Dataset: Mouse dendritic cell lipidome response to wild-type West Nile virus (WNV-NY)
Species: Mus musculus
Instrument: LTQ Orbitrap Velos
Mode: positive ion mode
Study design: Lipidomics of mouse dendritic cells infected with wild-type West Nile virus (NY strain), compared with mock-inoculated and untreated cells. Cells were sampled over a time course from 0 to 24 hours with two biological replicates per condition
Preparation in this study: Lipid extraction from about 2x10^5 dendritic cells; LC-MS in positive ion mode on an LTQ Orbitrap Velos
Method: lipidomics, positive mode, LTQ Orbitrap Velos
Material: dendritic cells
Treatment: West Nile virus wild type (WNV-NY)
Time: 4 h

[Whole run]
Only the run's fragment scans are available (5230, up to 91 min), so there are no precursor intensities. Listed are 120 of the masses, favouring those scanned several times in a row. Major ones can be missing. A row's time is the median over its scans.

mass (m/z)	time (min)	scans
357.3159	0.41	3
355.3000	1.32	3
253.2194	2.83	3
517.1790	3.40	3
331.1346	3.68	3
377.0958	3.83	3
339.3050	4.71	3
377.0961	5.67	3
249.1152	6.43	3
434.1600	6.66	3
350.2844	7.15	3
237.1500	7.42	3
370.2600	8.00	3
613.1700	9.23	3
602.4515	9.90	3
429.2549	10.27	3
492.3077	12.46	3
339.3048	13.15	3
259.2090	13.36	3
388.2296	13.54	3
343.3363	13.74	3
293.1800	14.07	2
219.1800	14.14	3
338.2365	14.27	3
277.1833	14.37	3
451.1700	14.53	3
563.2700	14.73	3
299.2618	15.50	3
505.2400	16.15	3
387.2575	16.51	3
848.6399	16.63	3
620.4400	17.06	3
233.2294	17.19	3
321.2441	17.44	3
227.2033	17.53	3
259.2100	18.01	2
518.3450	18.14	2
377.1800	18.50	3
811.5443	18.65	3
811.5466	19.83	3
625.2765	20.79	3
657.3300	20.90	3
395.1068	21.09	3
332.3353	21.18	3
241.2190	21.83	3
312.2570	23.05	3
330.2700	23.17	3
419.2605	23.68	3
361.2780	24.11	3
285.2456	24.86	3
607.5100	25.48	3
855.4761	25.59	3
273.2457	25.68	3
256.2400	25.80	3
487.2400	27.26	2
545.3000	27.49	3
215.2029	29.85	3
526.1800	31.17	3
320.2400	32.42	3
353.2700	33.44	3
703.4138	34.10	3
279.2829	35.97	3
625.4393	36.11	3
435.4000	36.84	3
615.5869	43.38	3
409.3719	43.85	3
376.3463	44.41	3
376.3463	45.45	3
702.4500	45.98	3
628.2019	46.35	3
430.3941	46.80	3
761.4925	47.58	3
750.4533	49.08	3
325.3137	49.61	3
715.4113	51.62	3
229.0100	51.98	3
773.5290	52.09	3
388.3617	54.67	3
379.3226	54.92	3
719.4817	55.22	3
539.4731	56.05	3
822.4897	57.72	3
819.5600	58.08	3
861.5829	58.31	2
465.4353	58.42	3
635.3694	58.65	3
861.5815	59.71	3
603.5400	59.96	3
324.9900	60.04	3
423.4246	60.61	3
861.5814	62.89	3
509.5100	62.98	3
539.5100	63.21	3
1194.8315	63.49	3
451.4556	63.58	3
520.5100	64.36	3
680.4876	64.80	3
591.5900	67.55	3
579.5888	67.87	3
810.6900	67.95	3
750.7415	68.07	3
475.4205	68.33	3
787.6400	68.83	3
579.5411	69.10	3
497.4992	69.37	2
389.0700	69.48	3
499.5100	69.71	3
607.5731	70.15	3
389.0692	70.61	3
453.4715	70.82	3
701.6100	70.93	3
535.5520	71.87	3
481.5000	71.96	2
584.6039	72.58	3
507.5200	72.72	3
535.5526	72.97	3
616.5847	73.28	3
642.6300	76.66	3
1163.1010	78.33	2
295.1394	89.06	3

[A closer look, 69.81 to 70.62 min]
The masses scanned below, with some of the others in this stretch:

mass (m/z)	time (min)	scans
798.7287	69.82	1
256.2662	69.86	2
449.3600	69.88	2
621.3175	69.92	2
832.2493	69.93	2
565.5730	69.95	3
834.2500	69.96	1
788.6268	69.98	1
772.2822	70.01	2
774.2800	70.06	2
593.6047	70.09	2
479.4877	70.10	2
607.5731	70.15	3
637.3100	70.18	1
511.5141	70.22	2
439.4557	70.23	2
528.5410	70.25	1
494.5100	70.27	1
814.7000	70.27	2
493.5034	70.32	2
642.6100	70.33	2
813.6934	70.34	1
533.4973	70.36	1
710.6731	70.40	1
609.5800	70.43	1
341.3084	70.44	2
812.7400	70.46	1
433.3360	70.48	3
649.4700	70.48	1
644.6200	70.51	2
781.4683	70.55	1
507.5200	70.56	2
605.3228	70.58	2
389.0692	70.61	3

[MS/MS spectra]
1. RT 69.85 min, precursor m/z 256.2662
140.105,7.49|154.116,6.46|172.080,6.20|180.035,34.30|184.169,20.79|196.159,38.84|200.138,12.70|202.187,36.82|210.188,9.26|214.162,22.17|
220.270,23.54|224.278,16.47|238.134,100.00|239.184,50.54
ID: Ion formula probably C16H34NO+. A better scan would help confirm this. Much of the strong signal is not assigned to this ion.

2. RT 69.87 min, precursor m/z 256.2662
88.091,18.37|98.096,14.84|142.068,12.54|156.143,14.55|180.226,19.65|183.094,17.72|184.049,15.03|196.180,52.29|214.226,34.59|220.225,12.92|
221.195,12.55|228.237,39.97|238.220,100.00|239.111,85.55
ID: Ion formula probably C16H34NO+. A better scan would help confirm this. Much of the strong signal is not assigned to this ion.

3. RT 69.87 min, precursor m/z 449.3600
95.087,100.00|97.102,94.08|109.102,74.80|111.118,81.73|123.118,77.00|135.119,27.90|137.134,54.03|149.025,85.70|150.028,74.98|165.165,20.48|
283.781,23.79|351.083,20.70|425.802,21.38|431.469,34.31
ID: By mass alone: 135.119 C10H15+, 111.118 C8H15+, 97.102 C7H13+. No formula scored well. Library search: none.

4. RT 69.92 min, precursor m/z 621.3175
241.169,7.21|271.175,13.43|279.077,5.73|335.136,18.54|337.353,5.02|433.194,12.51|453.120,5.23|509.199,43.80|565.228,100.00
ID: The ion is C33H51O7P2+. A better scan would help confirm this. Much of the strong signal is not assigned to this ion.

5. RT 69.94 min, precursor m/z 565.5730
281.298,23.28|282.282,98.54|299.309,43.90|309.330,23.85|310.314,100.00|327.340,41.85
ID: Likely N-[2-(hexadecanoylamino)ethyl]octadecanamide, CCCCCCCCCCCCCCCCCC(=O)NCCNC(=O)CCCCCCCCCCCCCCC or a close isomer (C36H72N2O2, [M+H]+). (p = 0.73).
Fragment ions: 281.298: C18H37N2+; 282.282: C18H36NO+; 299.309: C18H39N2O+; 309.330: C20H41N2+; 310.314: C20H40NO+; 327.340: C20H43N2O+

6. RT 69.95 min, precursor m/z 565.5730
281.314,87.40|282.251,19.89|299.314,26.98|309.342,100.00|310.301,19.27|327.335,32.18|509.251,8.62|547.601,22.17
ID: The ion is C36H73N2O2+. A better scan would help confirm this. Much of the strong signal is not assigned to this ion.

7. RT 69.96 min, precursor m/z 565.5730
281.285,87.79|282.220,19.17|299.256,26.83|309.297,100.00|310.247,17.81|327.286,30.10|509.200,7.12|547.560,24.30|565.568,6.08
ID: The ion is C36H73N2O2+. A better scan would help confirm this. Much of the strong signal is not assigned to this ion.

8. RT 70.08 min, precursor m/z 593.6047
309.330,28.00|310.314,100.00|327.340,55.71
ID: Likely CCCCCCCCCCCCCCCCCC(=O)NCCNC(=O)CCCCCCCCCCCCCCCCC or a close isomer (C38H76N2O2, [M+H]+). (p = 0.75).
Fragment ions: 309.330: C20H41N2+; 310.314: C20H40NO+; 327.340: C20H43N2O+

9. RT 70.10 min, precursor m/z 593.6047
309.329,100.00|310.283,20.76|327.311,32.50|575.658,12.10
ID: Ion formula probably C38H77N2O2+. (p = 0.81).
Fragment ions: 309.329: C20H41N2+

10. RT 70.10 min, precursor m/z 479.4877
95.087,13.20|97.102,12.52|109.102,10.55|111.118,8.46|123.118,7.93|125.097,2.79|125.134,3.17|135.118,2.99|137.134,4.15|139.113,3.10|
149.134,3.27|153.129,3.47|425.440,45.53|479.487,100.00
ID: Ion formula probably C32H63O2+. (p = 0.58).
Fragment ions: 95.087: C7H11+; 97.102: C7H13+; 109.102: C8H13+; 111.118: C8H15+; 123.118: C9H15+; 125.097: C8H13O+; 125.134: C9H17+; 135.118: C10H15+; 137.134: C10H17+; 139.113: C9H15O+; 149.134: C11H17+; 153.129: C10H17O+; 425.440: C28H57O2+ loss of C4H6; 479.487: C32H63O2+ precursor

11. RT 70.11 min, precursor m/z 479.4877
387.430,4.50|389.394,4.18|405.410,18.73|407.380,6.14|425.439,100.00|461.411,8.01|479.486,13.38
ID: Candidate ion formulas, none certain: C32H63O2+, score 0.57. Under C32H63O2+: fragments: 425.439 C28H57O2+, 405.410 C28H53O+. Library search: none.

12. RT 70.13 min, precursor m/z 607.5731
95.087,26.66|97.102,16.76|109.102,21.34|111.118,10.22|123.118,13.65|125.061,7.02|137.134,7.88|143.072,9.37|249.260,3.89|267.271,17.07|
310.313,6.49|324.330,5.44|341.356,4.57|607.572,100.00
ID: The ion is C39H75O4+. (p = 1.00).
Fragment ions: 95.087: C7H11+; 97.102: C7H13+; 109.102: C8H13+; 111.118: C8H15+; 123.118: C9H15+; 125.061: C7H9O2+; 137.134: C10H17+; 143.072: C7H11O3+; 249.260: C18H33+; 267.271: C18H35O+; 607.572: C39H75O4+ precursor

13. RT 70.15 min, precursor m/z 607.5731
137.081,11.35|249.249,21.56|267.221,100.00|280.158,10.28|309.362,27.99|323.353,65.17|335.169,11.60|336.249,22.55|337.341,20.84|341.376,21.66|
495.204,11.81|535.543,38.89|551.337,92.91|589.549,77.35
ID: The ion is C39H75O4+. A better scan would help confirm this.

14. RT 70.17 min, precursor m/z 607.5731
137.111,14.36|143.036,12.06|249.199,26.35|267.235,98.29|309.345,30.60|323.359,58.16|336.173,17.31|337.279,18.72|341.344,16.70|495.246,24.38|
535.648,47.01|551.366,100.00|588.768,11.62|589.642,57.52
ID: The ion is C39H75O4+. A better scan would help confirm this.

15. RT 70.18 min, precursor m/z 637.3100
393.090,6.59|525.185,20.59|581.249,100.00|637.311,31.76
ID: Mass differences fit C4H8 to 581.249. Candidate ion formulas, none certain: C29H49O15+, score 0.37. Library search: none.

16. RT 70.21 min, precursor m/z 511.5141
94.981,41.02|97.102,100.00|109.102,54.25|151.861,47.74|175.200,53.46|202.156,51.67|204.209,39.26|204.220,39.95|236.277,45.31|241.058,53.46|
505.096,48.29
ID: Ion formula probably C33H67O3+. A better scan would help confirm this.

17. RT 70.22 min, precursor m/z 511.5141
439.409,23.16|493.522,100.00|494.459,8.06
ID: Ion formula probably C33H67O3+. A better scan would help confirm this. Much of the strong signal is not assigned to this ion.

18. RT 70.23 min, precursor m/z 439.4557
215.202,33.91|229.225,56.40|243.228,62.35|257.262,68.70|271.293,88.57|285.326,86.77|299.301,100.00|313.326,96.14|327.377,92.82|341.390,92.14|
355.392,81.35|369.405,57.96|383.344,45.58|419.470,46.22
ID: The ion is C29H59O2+. A better scan would help confirm this. Much of the strong signal is not assigned to this ion.

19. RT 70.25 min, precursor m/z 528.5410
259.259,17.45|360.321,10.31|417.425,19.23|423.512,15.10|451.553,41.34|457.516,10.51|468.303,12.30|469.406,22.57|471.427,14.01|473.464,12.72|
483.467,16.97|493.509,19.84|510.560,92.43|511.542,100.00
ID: Ion formula probably C33H70NO3+. Another ion of the same compound would help confirm this.

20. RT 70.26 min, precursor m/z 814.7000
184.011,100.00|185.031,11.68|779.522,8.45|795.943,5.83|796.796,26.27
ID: Tentatively the lipid SM 42:2;O2 (C47H93N2O6P, [M+H]+). What was isolated is the M+1 isotope of that ion. (p = 0.61)

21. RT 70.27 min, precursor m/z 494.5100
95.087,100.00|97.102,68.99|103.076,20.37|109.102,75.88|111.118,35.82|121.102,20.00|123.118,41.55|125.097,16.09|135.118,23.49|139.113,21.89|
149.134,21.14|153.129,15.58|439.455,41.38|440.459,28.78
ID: By mass alone: 111.118 C8H15+, 97.102 C7H13+. No formula scored well. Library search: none.

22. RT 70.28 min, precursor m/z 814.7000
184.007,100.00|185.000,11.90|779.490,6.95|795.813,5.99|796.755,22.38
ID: Ion formula probably C47H94N2O6P+. What was isolated is the M+1 isotope of that ion.

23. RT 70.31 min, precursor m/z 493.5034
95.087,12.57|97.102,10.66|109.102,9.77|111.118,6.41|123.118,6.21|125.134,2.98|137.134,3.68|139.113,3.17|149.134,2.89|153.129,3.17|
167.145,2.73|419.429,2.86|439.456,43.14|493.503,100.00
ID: Candidate ion formulas, none certain: C33H65O2+, score 0.54. Under C33H65O2+: assigned ions: 439.456 C29H59O2+, 419.429 C29H55O+, 167.145 C11H19O+, 153.129 C10H17O+, 149.134 C11H17+, 139.113 C9H15O+, 137.134 C10H17+, 125.134 C9H17+, 123.118 C9H15+, 111.118 C8H15+, 109.102 C8H13+, 97.102 C7H13+, 95.087 C7H11+. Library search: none.

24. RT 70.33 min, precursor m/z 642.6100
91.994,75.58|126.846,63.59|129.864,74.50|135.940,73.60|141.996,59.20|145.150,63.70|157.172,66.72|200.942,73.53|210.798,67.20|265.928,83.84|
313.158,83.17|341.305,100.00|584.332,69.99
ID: Ion formula probably C39H80NO5+.

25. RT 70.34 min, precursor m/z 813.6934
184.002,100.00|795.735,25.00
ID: C47H94N2O6P+; most likely C47H93N2O6P as [M+H]+. No structure assigned. (p = 0.80).
Fragment ions: 184.002: C3H7NO6P+

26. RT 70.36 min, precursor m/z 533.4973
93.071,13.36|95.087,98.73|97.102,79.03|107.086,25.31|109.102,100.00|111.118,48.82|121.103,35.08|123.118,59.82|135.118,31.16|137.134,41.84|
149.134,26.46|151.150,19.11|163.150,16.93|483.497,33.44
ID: Ion formula probably C33H66NaO3+. Another ion of the same compound would help confirm this. (p = 0.52).
Fragment ions: 93.071: C7H9+; 95.087: C7H11+; 97.102: C7H13+; 107.086: C8H11+; 109.102: C8H13+; 111.118: C8H15+; 121.103: C9H13+; 123.118: C9H15+; 135.118: C10H15+; 137.134: C10H17+; 149.134: C11H17+; 151.150: C11H19+; 163.150: C12H19+

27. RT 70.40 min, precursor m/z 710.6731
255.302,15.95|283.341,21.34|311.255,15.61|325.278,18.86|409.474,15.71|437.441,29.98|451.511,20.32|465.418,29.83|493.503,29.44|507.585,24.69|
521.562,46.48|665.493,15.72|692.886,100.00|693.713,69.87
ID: Ion formula probably C44H88NO5+. A better scan would help confirm this.

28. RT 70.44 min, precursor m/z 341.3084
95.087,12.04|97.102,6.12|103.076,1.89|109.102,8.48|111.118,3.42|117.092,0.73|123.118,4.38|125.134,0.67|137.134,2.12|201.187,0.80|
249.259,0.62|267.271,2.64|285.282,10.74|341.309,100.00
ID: C21H41O3+; most likely C21H40O3 as [M+H]+. No structure assigned. (p = 0.72).
Fragment ions: 95.087: C7H11+; 97.102: C7H13+; 103.076: C5H11O2+; 109.102: C8H13+; 111.118: C8H15+; 117.092: C6H13O2+; 123.118: C9H15+; 125.134: C9H17+; 137.134: C10H17+; 201.187: C12H25O2+ loss of C9H16O; 249.259: C18H33+ loss of C3H8O3; 267.271: C18H35O+ loss of C3H6O2; 285.282: C18H37O2+ loss of C3H4O; 341.309: C21H41O3+ precursor

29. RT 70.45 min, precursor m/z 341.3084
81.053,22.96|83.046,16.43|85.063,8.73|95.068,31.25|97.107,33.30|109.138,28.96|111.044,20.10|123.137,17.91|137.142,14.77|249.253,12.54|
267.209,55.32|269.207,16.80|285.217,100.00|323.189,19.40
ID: Ion formula probably C21H41O3+. A better scan would help confirm this. Much of the strong signal is not assigned to this ion.

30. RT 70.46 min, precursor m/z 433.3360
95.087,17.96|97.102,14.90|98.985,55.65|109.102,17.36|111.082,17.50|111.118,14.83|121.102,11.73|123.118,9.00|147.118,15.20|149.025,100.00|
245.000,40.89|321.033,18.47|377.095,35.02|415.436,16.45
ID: By mass alone: 111.118 C8H15+, 97.102 C7H13+. No formula scored well. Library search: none.

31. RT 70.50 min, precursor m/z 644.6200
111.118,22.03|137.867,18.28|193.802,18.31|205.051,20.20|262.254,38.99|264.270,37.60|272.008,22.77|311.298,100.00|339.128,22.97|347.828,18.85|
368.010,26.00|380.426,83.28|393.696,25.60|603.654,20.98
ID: By mass alone: 111.118 C8H15+. Candidate ion formulas, none certain: C39H82NO5+, score 0.39. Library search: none.

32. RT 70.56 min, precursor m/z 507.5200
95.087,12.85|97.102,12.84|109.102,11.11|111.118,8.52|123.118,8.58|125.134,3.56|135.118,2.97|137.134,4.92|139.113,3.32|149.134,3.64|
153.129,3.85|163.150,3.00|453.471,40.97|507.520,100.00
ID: Ion formula probably C34H67O2+. (p = 0.52).
Fragment ions: 95.087: C7H11+; 97.102: C7H13+; 109.102: C8H13+; 111.118: C8H15+; 123.118: C9H15+; 125.134: C9H17+; 135.118: C10H15+; 137.134: C10H17+; 139.113: C9H15O+; 149.134: C11H17+; 153.129: C10H17O+; 163.150: C12H19+; 453.471: C30H61O2+ loss of C4H6; 507.520: C34H67O2+ precursor

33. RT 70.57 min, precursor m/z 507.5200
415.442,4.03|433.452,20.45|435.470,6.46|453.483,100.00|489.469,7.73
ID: Ion formula probably C34H67O2+. A better scan would help confirm this.

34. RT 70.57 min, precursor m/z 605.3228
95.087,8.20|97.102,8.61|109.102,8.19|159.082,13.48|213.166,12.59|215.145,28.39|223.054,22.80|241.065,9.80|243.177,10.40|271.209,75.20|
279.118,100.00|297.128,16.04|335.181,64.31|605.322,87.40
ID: Likely Bis (2,4-di-tert-butylphenyl) pentaerythritol diphosphite, CC(C)(C)c1ccc(OP2OCC3(CO2)COP(Oc2ccc(C(C)(C)C)cc2C(C)(C)C)OC3)c(C(C)(C)C)c1 or a close isomer (C33H50O6P2, [M+H]+). (p = 0.90).
Fragment ions: 95.087: C7H11+; 97.102: C7H13+; 109.102: C8H13+; 159.082: C11H11O+; 213.166: C16H21+; 215.145: C15H19O+; 243.177: C17H23O+; 271.209: C19H27O+; 605.322: C33H51O6P2+ precursor
Ranked candidates for C33H50O6P2 [M+H]+: Bis (2,4-di-tert-butylphenyl) pentaerythritol diphosphite, CC(C)(C)c1ccc(OP2OCC3(CO2)COP(Oc2ccc(C(C)(C)C)cc2C(C)(C)C)OC3)c(C(C)(C)C)c1 38%; none of these 62%

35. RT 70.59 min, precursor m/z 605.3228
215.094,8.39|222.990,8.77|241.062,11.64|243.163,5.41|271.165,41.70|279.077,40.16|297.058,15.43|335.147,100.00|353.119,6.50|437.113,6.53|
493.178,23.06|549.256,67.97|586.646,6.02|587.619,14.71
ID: The ion is C33H51O6P2+. A better scan would help confirm this.

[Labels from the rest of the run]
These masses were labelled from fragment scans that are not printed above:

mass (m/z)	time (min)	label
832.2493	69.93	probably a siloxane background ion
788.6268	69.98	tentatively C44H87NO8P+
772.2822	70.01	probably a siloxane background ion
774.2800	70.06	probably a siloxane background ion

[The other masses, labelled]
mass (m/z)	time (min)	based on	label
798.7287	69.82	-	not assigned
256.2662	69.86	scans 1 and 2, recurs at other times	tentatively C16H34NO+ (the spectrum may be mixed) (perhaps background, or a peak's tail)
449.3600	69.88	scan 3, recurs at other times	not assigned (perhaps background, or a peak's tail)
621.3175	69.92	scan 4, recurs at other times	probably C33H51O7P2+ (the spectrum may be mixed) (perhaps background, or a peak's tail)
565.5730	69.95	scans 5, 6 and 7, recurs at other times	likely N-[2-(hexadecanoylamino)ethyl]octadecanamide or an isomer, C36H72N2O2 [M+H]+, usually a lab contaminant (perhaps background, or a peak's tail)
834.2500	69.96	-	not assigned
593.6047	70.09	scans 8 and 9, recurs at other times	likely CCCCCCCCCCCCCCCCCC(=O)NCCNC(=O)CCCCCCCCCCCCCCCCC or an isomer, C38H76N2O2 [M+H]+, usually a lab contaminant (perhaps background, or a peak's tail)
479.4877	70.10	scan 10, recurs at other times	tentatively C32H63O2+ (perhaps background, or a peak's tail)
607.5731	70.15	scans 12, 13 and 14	C39H75O4+
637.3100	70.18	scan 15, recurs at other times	not assigned (perhaps background, or a peak's tail)
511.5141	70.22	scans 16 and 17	tentatively C33H67O3+
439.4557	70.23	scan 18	probably C29H59O2+ (the spectrum may be mixed)
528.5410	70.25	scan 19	tentatively C33H70NO3+
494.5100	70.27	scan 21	not assigned
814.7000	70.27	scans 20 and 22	perhaps an isotope peak of C47H94N2O6P+
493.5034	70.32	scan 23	not assigned
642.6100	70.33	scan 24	tentatively C39H80NO5+
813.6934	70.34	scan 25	probably C47H93N2O6P [M+H]+
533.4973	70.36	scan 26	tentatively C33H66NaO3+
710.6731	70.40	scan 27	tentatively C44H88NO5+
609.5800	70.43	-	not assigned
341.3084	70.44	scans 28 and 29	probably C21H40O3 [M+H]+
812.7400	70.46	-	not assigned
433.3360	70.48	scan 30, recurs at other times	not assigned (perhaps background, or a peak's tail)
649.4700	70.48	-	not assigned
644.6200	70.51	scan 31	not assigned
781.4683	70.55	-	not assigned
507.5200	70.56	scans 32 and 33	tentatively C34H67O2+
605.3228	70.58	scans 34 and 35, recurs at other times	likely Bis (2,4-di-tert-butylphenyl) pentaerythritol diphosphite or an isomer, C33H50O6P2 [M+H]+, usually a lab contaminant (perhaps background, or a peak's tail)
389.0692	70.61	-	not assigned